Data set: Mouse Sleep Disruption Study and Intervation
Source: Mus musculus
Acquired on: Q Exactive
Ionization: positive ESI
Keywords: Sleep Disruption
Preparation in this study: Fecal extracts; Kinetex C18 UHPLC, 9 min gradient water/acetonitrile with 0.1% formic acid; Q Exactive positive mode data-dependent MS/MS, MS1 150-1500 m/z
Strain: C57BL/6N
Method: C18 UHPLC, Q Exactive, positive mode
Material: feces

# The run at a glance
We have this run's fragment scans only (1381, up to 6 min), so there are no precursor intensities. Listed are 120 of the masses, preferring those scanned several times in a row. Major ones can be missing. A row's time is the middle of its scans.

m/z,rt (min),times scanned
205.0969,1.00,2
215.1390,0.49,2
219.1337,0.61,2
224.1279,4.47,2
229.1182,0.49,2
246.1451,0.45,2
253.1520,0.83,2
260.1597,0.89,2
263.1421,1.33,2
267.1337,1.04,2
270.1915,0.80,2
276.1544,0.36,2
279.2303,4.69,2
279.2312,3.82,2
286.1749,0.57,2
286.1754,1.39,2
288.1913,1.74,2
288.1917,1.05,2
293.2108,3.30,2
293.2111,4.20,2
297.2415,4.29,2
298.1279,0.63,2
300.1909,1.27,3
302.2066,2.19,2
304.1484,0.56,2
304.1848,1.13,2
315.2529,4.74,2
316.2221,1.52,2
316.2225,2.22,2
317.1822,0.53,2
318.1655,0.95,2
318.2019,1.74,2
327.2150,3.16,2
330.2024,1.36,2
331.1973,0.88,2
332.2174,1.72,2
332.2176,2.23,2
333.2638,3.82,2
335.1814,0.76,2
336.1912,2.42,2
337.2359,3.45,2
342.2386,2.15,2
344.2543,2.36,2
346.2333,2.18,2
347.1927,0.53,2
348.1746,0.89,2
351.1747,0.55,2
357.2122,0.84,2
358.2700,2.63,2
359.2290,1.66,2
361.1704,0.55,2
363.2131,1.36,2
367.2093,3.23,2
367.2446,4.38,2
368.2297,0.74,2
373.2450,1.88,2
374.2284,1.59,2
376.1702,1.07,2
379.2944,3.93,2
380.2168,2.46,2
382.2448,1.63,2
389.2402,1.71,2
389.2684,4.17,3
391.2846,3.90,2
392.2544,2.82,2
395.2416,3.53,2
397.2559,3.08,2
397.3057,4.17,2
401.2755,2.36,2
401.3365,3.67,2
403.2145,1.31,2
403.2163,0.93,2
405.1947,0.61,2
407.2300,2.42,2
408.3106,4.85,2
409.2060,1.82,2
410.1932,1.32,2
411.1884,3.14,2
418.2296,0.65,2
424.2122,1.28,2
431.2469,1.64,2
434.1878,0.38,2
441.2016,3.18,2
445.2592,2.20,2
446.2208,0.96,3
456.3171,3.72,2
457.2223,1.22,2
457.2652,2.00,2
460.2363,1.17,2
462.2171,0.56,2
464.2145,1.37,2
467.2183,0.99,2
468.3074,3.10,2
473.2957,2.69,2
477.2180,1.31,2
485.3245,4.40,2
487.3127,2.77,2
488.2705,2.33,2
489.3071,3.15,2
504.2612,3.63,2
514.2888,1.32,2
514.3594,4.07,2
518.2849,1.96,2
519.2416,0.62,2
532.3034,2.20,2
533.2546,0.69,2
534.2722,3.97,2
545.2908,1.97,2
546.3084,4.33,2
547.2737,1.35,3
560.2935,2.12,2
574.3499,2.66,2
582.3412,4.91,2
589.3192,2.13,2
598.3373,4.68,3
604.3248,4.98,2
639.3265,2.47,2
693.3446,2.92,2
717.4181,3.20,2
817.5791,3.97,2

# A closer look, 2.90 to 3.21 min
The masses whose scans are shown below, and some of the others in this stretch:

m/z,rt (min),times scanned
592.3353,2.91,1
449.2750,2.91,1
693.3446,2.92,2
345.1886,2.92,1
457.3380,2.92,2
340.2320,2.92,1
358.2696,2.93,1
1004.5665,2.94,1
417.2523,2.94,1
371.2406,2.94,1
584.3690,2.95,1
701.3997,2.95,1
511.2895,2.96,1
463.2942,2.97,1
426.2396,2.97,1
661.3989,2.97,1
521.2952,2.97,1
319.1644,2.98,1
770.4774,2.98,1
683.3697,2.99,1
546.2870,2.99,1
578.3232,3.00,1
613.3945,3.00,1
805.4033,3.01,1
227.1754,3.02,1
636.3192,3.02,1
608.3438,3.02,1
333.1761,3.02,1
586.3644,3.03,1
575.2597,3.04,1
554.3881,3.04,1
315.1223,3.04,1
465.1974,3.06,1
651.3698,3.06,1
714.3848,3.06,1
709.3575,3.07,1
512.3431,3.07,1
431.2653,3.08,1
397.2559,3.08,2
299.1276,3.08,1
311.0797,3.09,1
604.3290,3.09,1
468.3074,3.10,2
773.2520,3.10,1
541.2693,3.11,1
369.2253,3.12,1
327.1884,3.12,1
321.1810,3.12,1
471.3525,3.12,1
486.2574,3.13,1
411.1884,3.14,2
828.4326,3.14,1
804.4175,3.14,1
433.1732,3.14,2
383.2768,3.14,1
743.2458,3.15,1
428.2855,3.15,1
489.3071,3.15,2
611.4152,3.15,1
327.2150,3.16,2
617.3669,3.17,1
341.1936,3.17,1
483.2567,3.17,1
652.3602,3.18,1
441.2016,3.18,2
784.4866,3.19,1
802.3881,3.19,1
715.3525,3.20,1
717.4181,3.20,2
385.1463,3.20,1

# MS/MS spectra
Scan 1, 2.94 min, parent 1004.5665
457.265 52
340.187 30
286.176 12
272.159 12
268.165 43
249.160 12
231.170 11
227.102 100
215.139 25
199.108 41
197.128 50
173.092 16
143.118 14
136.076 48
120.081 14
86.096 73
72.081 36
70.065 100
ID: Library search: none. No formula scored well. Fragments with one fitting formula: 173.092 C7H13N2O3+, 143.118 C7H15N2O+, 86.096 C5H12N+, 72.081 C4H10N+, 70.065 C4H8N+.

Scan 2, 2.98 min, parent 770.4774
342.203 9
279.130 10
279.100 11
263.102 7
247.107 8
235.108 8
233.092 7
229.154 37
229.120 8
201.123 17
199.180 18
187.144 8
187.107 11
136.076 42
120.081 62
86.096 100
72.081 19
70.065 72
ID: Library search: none. No formula scored well. Fragments with one fitting formula: 86.096 C5H12N+, 72.081 C4H10N+, 70.065 C4H8N+.

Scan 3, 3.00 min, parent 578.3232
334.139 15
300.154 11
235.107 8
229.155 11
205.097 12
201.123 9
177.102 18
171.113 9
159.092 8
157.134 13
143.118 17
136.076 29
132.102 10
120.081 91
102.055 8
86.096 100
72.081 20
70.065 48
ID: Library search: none. No formula scored well. Fragments with one fitting formula: 159.092 C10H11N2+, 157.134 C8H17N2O+, 102.055 C4H8NO2+, 86.096 C5H12N+, 72.081 C4H10N+, 70.065 C4H8N+.

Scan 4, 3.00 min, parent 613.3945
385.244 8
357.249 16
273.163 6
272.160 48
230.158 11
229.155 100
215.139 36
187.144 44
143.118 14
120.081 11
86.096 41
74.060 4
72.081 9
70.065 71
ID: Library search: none. No formula scored well. Fragments with one fitting formula: 86.096 C5H12N+, 72.081 C4H10N+, 70.065 C4H8N+.

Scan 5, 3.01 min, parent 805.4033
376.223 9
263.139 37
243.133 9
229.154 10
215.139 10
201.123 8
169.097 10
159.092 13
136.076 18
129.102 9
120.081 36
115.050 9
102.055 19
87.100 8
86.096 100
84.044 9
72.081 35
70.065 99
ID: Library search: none. No formula scored well. Fragments with one fitting formula: 159.092 C10H11N2+, 115.050 C4H7N2O2+, 102.055 C4H8NO2+, 86.096 C5H12N+, 84.044 C4H6NO+, 72.081 C4H10N+, 70.065 C4H8N+.

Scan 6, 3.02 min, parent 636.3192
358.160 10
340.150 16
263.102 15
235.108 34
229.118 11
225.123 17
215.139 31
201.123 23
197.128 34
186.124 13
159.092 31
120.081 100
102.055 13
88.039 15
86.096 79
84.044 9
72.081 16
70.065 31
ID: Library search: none. No formula scored well. Fragments with one fitting formula: 159.092 C10H11N2+, 102.055 C4H8NO2+, 88.039 C3H6NO2+, 86.096 C5H12N+, 84.044 C4H6NO+, 72.081 C4H10N+, 70.065 C4H8N+.

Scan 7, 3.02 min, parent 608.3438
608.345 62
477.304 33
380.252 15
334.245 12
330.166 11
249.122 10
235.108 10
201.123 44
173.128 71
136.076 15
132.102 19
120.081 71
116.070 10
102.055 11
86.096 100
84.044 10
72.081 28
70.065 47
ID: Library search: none. No formula scored well. Fragments with one fitting formula: 116.070 C5H10NO2+, 102.055 C4H8NO2+, 86.096 C5H12N+, 84.044 C4H6NO+, 72.081 C4H10N+, 70.065 C4H8N+.

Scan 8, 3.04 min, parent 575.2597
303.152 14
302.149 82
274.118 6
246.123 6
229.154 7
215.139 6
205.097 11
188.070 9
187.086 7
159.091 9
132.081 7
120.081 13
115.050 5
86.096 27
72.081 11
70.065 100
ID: Composition C30H35N6O6+; not identified further. (p = 0.96). Likely class: Polypeptides. This scan alone may not settle the call.
Assigned peaks: 302.149 C16H20N3O3+; 274.118 C14H16N3O3+; 246.123 C13H16N3O2+; 229.154 C11H21N2O3+; 215.139 C10H19N2O3+; 205.097 C11H13N2O2+; 188.070 C11H10NO2+; 187.086 C11H11N2O+; 159.091 C10H11N2+; 132.081 C9H10N+; 115.050 C4H7N2O2+; 86.096 C5H12N+; 72.081 C4H10N+; 70.065 C4H8N+

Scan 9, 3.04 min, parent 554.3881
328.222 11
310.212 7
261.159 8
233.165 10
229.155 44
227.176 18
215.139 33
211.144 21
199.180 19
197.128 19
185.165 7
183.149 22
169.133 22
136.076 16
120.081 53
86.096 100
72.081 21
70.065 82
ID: Likely formula C28H51N5O6 ([M+H]+, ion C28H52N5O6+). (p = 0.79).
Assigned peaks: 328.222 C16H30N3O4+; 310.212 C16H28N3O3+; 261.159 C15H21N2O2+; 233.165 C14H21N2O+; 229.155 C11H21N2O3+; 227.176 C12H23N2O2+; 215.139 C10H19N2O3+; 211.144 C11H19N2O2+; 199.180 C11H23N2O+; 197.128 C10H17N2O2+; 185.165 C10H21N2O+; 183.149 C10H19N2O+; 169.133 C9H17N2O+; 86.096 C5H12N+; 72.081 C4H10N+; 70.065 C4H8N+

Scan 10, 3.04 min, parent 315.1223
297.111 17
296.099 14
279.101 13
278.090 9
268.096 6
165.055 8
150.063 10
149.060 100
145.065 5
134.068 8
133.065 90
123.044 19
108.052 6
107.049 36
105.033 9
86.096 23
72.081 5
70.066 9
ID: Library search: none. No formula scored well. Precursor loses H2O to 297.111, 2 H2O to 279.101. Fragments with one fitting formula: 86.096 C5H12N+, 72.081 C4H10N+, 70.066 C4H8N+.

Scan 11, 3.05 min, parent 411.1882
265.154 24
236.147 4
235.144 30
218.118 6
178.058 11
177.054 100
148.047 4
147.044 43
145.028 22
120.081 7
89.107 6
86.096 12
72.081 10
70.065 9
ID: [M+H]+ of C23H26N2O5; best candidate, uncertain: COc1cc(C=CC(=O)NCCCCNC(=O)C=Cc2ccc(O)cc2)ccc1O. (p = 0.70). Likely class: Cinnamic acids and derivatives.
Ranked candidates for C23H26N2O5 [M+H]+: COc1cc(C=CC(=O)NCCCCNC(=O)C=Cc2ccc(O)cc2)ccc1O 0.70; Coumaroyl feruloylputrescine, COc1cc(C=CC(=O)N(CCCCN)C(=O)C=Cc2ccc(O)cc2)ccc1O 0.04; something else 0.26
Assigned peaks: 265.154 C14H21N2O3+; 235.144 C13H19N2O2+; 218.118 C13H16NO2+; 177.054 C10H9O3+; 147.044 C9H7O2+; 145.028 C9H5O2+; 89.107 C4H13N2+; 86.096 C5H12N+; 72.081 C4H10N+; 70.065 C4H8N+

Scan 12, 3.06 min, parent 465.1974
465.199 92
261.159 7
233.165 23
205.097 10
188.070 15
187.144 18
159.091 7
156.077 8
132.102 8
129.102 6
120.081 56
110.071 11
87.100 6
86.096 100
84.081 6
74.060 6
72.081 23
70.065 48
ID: Ion formula probably C24H30N2NaO6+. Another ion of the same compound would help confirm this. (p = 0.68).
Assigned peaks: 465.199 C24H30N2NaO6+ precursor; 261.159 C15H21N2O2+; 233.165 C14H21N2O+; 205.097 C11H13N2O2+; 188.070 C11H10NO2+; 187.144 C9H19N2O2+; 159.091 C10H11N2+; 132.102 C6H14NO2+; 86.096 C5H12N+; 84.081 C5H10N+; 74.060 C3H8NO+; 72.081 C4H10N+; 70.065 C4H8N+

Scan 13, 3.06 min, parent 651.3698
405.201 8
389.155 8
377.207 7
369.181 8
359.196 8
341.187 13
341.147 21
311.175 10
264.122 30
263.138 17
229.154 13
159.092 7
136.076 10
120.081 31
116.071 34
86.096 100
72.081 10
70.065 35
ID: Ion formula probably C29H52N6NaO9+. Another ion of the same compound would help confirm this. (p = 0.67).
Assigned peaks: 359.196 C20H27N2O4+; 263.138 C14H19N2O3+; 229.154 C11H21N2O3+; 159.092 C10H11N2+; 116.071 C5H10NO2+; 86.096 C5H12N+; 72.081 C4H10N+; 70.065 C4H8N+

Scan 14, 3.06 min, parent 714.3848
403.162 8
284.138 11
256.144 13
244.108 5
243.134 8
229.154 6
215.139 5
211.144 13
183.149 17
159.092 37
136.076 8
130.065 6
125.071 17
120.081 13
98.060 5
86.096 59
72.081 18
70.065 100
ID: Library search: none. No formula scored well. Fragments with one fitting formula: 159.092 C10H11N2+, 130.065 C9H8N+, 86.096 C5H12N+, 72.081 C4H10N+, 70.065 C4H8N+.

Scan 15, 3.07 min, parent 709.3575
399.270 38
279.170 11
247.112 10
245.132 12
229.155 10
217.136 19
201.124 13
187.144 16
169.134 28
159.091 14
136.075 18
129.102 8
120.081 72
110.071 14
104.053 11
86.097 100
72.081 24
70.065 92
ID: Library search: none. No formula scored well. Fragments with one fitting formula: 159.091 C10H11N2+, 86.097 C5H12N+, 72.081 C4H10N+, 70.065 C4H8N+.

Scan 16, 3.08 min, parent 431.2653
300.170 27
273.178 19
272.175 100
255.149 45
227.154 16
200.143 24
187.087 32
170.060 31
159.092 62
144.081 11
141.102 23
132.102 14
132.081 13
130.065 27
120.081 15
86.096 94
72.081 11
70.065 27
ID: Tentatively CCC(C)C(NC(=O)C(N)Cc1c[nH]c2ccccc12)C(=O)NC(CC(C)C)C(=O)O or a related isomer (C23H34N4O4, [M+H]+). (p = 0.53).
Ranked candidates for C23H34N4O4 [M+H]+: CCC(C)C(NC(=O)C(N)Cc1c[nH]c2ccccc12)C(=O)NC(CC(C)C)C(=O)O 0.13; CCC(C)C(NC(=O)C(CC(C)C)NC(=O)C(N)Cc1c[nH]c2ccccc12)C(=O)O 0.11; CCC(C)C(NC(=O)C(NC(=O)C(N)Cc1c[nH]c2ccccc12)C(C)CC)C(=O)O 0.09; CC(C)CC(NC(=O)C(CC(C)C)NC(=O)C(N)Cc1c[nH]c2ccccc12)C(=O)O 0.09; something else 0.58
Assigned peaks: 300.170 C17H22N3O2+; 272.175 C16H22N3O+; 255.149 C16H19N2O+; 227.154 C15H19N2+; 200.143 C14H18N+; 187.087 C11H11N2O+; 170.060 C11H8NO+; 159.092 C10H11N2+; 144.081 C10H10N+; 141.102 C7H13N2O+; 132.102 C6H14NO2+; 132.081 C9H10N+; 130.065 C9H8N+; 86.096 C5H12N+; 72.081 C4H10N+; 70.065 C4H8N+

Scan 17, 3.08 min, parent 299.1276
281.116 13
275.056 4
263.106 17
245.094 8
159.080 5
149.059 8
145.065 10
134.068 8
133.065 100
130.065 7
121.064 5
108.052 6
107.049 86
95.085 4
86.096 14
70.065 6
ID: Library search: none. No formula scored well. Precursor loses H2O to 281.116, 2 H2O to 263.106. Fragments with one fitting formula: 130.065 C9H8N+, 86.096 C5H12N+, 70.065 C4H8N+.

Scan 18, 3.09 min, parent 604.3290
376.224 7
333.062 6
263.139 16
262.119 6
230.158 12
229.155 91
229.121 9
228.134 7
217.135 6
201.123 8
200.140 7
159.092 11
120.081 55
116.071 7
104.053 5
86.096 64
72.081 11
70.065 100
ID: Ion formula probably C30H46N5O8+. This scan alone may not settle the call. (p = 0.66).
Assigned peaks: 376.224 C20H30N3O4+; 333.062 C16H13O8+; 263.139 C14H19N2O3+; 262.119 C13H16N3O3+; 229.155 C11H21N2O3+; 228.134 C10H18N3O3+; 217.135 C13H17N2O+; 201.123 C9H17N2O3+; 200.140 C9H18N3O2+; 159.092 C10H11N2+; 116.071 C5H10NO2+; 86.096 C5H12N+; 72.081 C4H10N+; 70.065 C4H8N+

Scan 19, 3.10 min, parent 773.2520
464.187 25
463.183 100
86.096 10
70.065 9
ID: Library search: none. No formula scored well. Fragments with one fitting formula: 86.096 C5H12N+, 70.065 C4H8N+.

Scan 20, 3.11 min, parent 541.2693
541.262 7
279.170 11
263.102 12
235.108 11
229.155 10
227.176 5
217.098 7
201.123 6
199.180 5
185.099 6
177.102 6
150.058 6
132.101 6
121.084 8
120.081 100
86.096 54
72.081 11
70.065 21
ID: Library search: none. No formula scored well. Fragments with one fitting formula: 86.096 C5H12N+, 72.081 C4H10N+, 70.065 C4H8N+.

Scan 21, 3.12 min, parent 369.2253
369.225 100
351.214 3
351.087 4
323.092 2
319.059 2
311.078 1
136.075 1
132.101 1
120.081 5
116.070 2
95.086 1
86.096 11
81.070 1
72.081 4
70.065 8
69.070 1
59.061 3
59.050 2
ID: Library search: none. Candidate ion formulas, none certain: C16H29N6O4+ 0.27. Precursor loses H2O to 351.214. Fragments with one fitting formula: 116.070 C5H10NO2+, 95.086 C7H11+, 86.096 C5H12N+, 81.070 C6H9+, 72.081 C4H10N+, 70.065 C4H8N+, 69.070 C5H9+, 59.061 C2H7N2+, 59.050 C3H7O+.

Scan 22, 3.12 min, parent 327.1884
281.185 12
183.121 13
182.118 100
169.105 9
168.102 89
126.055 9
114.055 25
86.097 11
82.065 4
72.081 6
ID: Likely formula C16H26N2O5 ([M+H]+, ion C16H27N2O5+). (p = 0.71).
Assigned peaks: 281.185 C15H25N2O3+; 182.118 C10H16NO2+; 168.102 C9H14NO2+; 126.055 C6H8NO2+; 114.055 C5H8NO2+; 86.097 C5H12N+; 82.065 C5H8N+; 72.081 C4H10N+

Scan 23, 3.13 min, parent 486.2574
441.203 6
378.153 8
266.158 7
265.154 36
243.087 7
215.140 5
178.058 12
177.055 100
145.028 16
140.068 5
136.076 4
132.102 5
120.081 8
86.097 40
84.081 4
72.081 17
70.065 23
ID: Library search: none. No formula scored well. Fragments with one fitting formula: 86.097 C5H12N+, 72.081 C4H10N+, 70.065 C4H8N+.

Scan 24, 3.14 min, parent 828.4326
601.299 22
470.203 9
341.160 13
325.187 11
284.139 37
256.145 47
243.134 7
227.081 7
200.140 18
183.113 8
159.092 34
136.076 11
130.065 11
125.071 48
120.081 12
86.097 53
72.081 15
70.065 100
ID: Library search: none. No formula scored well. Fragments with one fitting formula: 159.092 C10H11N2+, 130.065 C9H8N+, 86.097 C5H12N+, 72.081 C4H10N+, 70.065 C4H8N+.

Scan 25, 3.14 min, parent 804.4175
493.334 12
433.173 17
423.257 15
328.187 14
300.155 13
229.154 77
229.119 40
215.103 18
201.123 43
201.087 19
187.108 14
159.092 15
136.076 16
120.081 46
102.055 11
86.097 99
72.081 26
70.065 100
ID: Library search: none. No formula scored well. Fragments with one fitting formula: 159.092 C10H11N2+, 102.055 C4H8NO2+, 86.097 C5H12N+, 72.081 C4H10N+, 70.065 C4H8N+.

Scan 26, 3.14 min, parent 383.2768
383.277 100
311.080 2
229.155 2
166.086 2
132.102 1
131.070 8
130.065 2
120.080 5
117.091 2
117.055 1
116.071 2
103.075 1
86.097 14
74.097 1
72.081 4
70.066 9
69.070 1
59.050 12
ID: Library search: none. No formula scored well. Fragments with one fitting formula: 131.070 C6H11O3+, 130.065 C9H8N+, 117.091 C6H13O2+, 117.055 C5H9O3+, 116.071 C5H10NO2+, 86.097 C5H12N+, 74.097 C4H12N+, 72.081 C4H10N+, 70.066 C4H8N+, 69.070 C5H9+, 59.050 C3H7O+.

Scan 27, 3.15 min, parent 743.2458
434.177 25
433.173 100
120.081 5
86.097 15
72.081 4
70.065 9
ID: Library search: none. Candidate ion formulas, none certain: C27H43N4O20+ 0.51. If right, neutral C27H42N4O20, [M+H]+. Assuming C27H43N4O20+: assigned ions: 86.097 C5H12N+, 72.081 C4H10N+, 70.065 C4H8N+.

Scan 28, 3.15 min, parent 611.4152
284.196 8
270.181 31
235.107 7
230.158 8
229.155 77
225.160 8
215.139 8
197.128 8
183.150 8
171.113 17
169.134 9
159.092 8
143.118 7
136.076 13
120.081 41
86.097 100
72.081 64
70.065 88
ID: Ion formula probably C30H55N6O7+. Another ion of the same compound would help confirm this. (p = 0.56).
Assigned peaks: 284.196 C14H26N3O3+; 270.181 C13H24N3O3+; 235.107 C12H15N2O3+; 229.155 C11H21N2O3+; 225.160 C12H21N2O2+; 215.139 C10H19N2O3+; 197.128 C10H17N2O2+; 183.150 C10H19N2O+; 171.113 C8H15N2O2+; 169.134 C9H17N2O+; 159.092 C10H11N2+; 143.118 C7H15N2O+; 86.097 C5H12N+; 72.081 C4H10N+; 70.065 C4H8N+

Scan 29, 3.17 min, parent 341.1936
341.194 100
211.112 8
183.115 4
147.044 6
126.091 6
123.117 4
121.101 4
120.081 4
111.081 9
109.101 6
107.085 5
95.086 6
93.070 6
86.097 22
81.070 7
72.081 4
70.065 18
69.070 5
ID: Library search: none. No formula scored well. Fragments with one fitting formula: 123.117 C9H15+, 121.101 C9H13+, 111.081 C7H11O+, 109.101 C8H13+, 107.085 C8H11+, 95.086 C7H11+, 93.070 C7H9+, 86.097 C5H12N+, 81.070 C6H9+, 72.081 C4H10N+, 70.065 C4H8N+, 69.070 C5H9+.

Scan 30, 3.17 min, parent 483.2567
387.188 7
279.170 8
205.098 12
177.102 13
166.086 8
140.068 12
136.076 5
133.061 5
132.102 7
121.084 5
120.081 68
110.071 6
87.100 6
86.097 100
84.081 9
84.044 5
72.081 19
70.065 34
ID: Ion formula probably C26H35N4O5+. Another ion of the same compound would help confirm this. (p = 0.53).
Assigned peaks: 279.170 C15H23N2O3+; 205.098 C11H13N2O2+; 177.102 C10H13N2O+; 166.086 C9H12NO2+; 140.068 C5H8N4O+•; 133.061 C4H9N2O3+; 132.102 C6H14NO2+; 110.071 C5H8N3+; 86.097 C5H12N+; 84.081 C5H10N+; 84.044 C4H6NO+; 72.081 C4H10N+; 70.065 C4H8N+

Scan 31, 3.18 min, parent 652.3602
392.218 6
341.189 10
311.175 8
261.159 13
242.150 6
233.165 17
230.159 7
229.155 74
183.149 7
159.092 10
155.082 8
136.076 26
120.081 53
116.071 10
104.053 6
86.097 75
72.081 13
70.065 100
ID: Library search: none. No formula scored well. Fragments with one fitting formula: 159.092 C10H11N2+, 116.071 C5H10NO2+, 86.097 C5H12N+, 72.081 C4H10N+, 70.065 C4H8N+.

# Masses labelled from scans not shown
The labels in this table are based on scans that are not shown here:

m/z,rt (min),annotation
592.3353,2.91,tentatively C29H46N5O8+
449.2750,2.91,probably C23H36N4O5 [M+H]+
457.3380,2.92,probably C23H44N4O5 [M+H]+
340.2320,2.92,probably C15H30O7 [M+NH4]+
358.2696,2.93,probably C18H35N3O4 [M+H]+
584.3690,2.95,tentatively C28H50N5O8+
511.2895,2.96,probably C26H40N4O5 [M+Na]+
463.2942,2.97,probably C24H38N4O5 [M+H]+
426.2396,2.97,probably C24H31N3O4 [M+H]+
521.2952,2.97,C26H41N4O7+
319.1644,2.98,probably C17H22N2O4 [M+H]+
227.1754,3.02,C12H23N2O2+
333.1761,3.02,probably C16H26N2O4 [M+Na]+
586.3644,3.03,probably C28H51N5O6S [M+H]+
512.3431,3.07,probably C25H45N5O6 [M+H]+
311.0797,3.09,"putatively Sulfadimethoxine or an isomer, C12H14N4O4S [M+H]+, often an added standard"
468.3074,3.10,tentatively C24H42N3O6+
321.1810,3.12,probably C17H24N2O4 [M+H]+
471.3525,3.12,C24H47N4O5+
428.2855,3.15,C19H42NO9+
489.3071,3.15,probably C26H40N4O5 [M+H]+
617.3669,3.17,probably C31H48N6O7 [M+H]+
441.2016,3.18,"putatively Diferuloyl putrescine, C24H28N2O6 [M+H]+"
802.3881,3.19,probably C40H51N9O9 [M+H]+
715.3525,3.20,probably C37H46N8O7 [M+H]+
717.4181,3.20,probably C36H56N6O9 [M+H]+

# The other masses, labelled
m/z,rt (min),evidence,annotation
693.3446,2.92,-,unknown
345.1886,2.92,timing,probably [M+Na]+ of the molecule that gives 340.2320 (C15H30O7)
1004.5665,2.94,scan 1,unknown
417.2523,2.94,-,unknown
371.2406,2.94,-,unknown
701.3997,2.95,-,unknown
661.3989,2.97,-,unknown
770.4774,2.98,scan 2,unknown
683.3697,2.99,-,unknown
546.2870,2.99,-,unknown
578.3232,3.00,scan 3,unknown
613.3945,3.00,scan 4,unknown
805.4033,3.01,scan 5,unknown
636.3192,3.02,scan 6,unknown
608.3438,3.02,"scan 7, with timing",probably [M+Na]+ of the molecule that gives 586.3644 (C28H51N5O6S)
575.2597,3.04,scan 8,probably C30H35N6O6+
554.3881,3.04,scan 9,probably C28H51N5O6 [M+H]+
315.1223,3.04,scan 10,unknown
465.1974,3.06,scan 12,tentatively C24H30N2NaO6+
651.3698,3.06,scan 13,tentatively C29H52N6NaO9+
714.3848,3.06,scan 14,unknown
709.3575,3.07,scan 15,unknown
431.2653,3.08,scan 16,"tentatively CCC(C)C(NC(=O)C(N)Cc1c[nH]c2ccccc12)C(=O)NC(CC(C)C)C(=O)O or an isomer, C23H34N4O4 [M+H]+"
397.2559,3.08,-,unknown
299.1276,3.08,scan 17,unknown
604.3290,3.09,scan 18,tentatively C30H46N5O8+
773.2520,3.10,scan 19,unknown
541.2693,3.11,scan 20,unknown
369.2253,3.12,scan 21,unknown
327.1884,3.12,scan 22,probably C16H26N2O5 [M+H]+
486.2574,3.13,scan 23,unknown
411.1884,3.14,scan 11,"tentatively COc1cc(C=CC(=O)NCCCCNC(=O)C=Cc2ccc(O)cc2)ccc1O, C23H26N2O5 [M+H]+"
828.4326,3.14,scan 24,unknown
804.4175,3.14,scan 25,unknown
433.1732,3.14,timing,probably [M+Na]+ of the molecule that gives 411.1884 (C23H26N2O5)
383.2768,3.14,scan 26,unknown
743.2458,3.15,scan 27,unknown
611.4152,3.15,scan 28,tentatively C30H55N6O7+
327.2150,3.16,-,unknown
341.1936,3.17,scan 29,unknown
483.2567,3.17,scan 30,tentatively C26H35N4O5+
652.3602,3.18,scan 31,unknown
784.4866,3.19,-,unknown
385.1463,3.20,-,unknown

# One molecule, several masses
- At 2.92 min, 2 masses probably come from one molecule, C15H30O7: 340.2320 [M+NH4]+ and 345.1886 [M+Na]+.
- At 3.03 min, 2 masses probably come from one molecule, C28H51N5O6S: 586.3644 [M+H]+ and 608.3438 [M+Na]+.
- At 3.14 min, 2 masses probably come from one molecule, tentatively COc1cc(C=CC(=O)NCCCCNC(=O)C=Cc2ccc(O)cc2)ccc1O (C23H26N2O5): 411.1884 [M+H]+ and 433.1732 [M+Na]+.